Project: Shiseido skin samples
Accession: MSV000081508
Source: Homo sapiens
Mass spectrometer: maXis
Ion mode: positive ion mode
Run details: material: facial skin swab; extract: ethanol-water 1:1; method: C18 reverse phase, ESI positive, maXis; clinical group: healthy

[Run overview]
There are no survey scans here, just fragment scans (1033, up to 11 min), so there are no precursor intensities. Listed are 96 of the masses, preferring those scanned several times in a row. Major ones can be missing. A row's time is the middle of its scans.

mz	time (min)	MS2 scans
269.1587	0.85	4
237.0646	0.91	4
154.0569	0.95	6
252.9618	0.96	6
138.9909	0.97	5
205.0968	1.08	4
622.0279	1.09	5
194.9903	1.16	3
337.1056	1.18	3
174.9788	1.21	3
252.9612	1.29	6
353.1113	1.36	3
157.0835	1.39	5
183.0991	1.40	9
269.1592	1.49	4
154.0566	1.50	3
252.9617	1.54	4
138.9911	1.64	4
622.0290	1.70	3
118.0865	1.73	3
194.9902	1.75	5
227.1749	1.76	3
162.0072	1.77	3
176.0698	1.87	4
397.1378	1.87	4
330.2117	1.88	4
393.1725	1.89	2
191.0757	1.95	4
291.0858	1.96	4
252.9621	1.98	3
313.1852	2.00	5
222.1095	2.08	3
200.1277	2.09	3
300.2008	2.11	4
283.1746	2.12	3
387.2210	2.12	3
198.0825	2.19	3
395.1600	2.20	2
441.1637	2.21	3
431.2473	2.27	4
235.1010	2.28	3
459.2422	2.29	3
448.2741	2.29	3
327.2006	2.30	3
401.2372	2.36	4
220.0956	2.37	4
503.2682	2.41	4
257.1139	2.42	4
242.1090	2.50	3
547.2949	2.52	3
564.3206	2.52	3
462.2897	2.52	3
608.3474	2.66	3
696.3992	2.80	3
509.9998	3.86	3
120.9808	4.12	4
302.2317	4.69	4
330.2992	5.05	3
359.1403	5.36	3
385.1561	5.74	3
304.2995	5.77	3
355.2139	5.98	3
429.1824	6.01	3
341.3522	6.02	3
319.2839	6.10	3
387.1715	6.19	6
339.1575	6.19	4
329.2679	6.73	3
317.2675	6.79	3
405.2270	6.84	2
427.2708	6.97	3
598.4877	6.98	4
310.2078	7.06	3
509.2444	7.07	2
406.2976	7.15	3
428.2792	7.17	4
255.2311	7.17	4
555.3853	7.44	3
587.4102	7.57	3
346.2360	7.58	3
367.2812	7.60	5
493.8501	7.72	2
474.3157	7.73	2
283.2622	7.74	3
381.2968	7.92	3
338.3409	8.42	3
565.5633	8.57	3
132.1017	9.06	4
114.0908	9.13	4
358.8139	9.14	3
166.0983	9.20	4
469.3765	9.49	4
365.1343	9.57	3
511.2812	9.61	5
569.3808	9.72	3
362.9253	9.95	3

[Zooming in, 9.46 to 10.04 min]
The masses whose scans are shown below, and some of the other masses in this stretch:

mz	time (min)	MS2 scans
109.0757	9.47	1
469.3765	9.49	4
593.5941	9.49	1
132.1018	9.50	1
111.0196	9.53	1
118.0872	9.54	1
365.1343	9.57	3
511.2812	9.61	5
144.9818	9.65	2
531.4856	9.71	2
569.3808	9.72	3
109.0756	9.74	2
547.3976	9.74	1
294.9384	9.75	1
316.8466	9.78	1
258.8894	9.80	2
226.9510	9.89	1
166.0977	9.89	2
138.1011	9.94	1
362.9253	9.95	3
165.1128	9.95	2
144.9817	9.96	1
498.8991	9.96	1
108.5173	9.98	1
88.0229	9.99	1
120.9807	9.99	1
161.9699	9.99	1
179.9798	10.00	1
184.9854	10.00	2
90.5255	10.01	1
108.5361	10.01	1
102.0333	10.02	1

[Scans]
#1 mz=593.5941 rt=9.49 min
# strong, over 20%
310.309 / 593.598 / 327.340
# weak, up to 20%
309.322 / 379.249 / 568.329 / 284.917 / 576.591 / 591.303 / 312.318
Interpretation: Tentatively CCCCCCCCCCCCCCCCCC(=O)NCCNC(=O)CCCCCCCCCCCCCCCCC or a related isomer (C38H76N2O2, [M+H]+). This scan alone may not settle the call. Confidence 0.54.
Assigned peaks:
  m/z 593.598 precursor
  m/z 327.340 C20H43N2O+
  m/z 310.309 C20H40NO+

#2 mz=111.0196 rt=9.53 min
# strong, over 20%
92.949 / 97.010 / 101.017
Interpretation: Ion formula probably C2H8O3P+. This scan alone may not settle the call.

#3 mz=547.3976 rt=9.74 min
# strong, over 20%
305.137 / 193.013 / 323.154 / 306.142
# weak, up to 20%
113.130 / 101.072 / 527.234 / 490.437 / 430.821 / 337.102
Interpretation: C33H55O6+; most likely C33H54O6 as [M+H]+. No structure assigned. Confidence 0.92. Likely class: Benzene and substituted derivatives. This scan alone may not settle the call.
Ranked candidates for C33H54O6 [M+H]+:
  trioctyl benzene-1,2,4-tricarboxylate, CCCCCCCCOC(=O)c1ccc(C(=O)OCCCCCCCC)c(C(=O)OCCCCCCCC)c1 0.20
  Tris(2-ethylhexyl)trimellitate, CCCCC(CC)COC(=O)c1ccc(C(=O)OCC(CC)CCCC)c(C(=O)OCC(CC)CCCC)c1 0.16
  tris(6-methylheptyl) benzene-1,2,4-tricarboxylate, CC(C)CCCCCOC(=O)c1ccc(C(=O)OCCCCCC(C)C)c(C(=O)OCCCCCC(C)C)c1 0.08
  trioctan-2-yl benzene-1,2,4-tricarboxylate, CCCCCCC(C)OC(=O)c1ccc(C(=O)OC(C)CCCCCC)c(C(=O)OC(C)CCCCCC)c1 0.03
  tris(2-ethylhexyl) benzene-1,2,3-tricarboxylate, CCCCC(CC)COC(=O)c1cccc(C(=O)OCC(CC)CCCC)c1C(=O)OCC(CC)CCCC 0.03
  other 0.50
Assigned peaks:
  m/z 305.137 C17H21O5+
  m/z 193.013 C9H5O5+

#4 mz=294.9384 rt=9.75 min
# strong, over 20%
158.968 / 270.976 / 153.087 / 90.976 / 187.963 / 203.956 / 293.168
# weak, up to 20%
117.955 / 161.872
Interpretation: Reads as salt cluster ion. This scan alone may not settle the call. Confidence 0.94.

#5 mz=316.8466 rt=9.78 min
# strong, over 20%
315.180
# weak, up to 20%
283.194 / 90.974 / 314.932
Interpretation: Reads as inorganic or metal-containing ion. This scan alone may not settle the call. Confidence 0.78.

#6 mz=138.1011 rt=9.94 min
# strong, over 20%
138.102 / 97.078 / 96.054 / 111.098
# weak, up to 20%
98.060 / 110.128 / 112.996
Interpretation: Ion formula probably C7H12N3+. This scan alone may not settle the call.

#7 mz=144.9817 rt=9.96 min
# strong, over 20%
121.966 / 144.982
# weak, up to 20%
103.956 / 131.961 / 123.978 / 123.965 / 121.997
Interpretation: Reads as inorganic or metal-containing ion. Confidence 0.80.

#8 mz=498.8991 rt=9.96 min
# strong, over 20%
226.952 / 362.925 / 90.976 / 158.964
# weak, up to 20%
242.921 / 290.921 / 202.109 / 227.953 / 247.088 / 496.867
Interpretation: Reads as salt cluster ion. Confidence 0.80.

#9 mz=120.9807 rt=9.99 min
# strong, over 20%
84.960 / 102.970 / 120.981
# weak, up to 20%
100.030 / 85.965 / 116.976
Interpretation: Losses from the precursor: H2O to 102.970, 2 H2O to 84.960.

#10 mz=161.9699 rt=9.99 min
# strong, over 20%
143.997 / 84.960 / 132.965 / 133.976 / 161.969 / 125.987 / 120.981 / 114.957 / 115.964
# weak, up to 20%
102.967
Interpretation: Reads as inorganic or metal-containing ion. Confidence 0.80.

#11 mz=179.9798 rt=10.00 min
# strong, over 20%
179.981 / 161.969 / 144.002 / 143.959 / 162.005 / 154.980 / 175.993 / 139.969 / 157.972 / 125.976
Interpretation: Losses from the precursor: H2O to 161.969, HCl to 144.002, 2 H2O to 143.959.

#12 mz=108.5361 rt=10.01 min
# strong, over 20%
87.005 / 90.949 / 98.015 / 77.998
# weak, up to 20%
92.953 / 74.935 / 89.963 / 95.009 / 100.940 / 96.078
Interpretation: Reads as inorganic or metal-containing ion. This scan alone may not settle the call. Confidence 0.67.

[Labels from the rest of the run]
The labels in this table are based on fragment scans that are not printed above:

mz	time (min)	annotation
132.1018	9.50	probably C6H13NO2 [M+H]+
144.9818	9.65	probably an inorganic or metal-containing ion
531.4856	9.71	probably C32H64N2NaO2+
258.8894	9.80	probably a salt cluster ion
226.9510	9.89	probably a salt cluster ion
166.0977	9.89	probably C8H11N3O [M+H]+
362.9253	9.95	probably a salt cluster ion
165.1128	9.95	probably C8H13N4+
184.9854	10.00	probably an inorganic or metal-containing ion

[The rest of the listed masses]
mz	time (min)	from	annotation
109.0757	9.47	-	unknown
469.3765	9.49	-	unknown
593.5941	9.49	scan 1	tentatively CCCCCCCCCCCCCCCCCC(=O)NCCNC(=O)CCCCCCCCCCCCCCCCC or an isomer, C38H76N2O2 [M+H]+, usually a lab contaminant
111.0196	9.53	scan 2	tentatively C2H8O3P+
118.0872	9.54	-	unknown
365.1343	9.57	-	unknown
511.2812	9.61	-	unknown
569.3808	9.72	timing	probably [M+Na]+ of the molecule that gives 547.3976 (C33H54O6)
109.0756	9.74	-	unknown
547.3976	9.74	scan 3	probably C33H54O6 [M+H]+
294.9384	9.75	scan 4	probably a salt cluster ion
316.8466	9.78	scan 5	probably an inorganic or metal-containing ion
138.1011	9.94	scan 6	tentatively C7H12N3+
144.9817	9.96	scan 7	probably an inorganic or metal-containing ion
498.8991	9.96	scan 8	probably a salt cluster ion
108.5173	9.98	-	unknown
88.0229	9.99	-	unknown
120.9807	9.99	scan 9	unknown
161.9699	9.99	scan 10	probably an inorganic or metal-containing ion
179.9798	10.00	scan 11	unknown
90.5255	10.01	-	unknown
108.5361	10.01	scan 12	probably an inorganic or metal-containing ion
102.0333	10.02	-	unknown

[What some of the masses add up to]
- At 9.74 min, 2 masses probably come from one molecule, C33H54O6: 547.3976 [M+H]+ and 569.3808 [M+Na]+.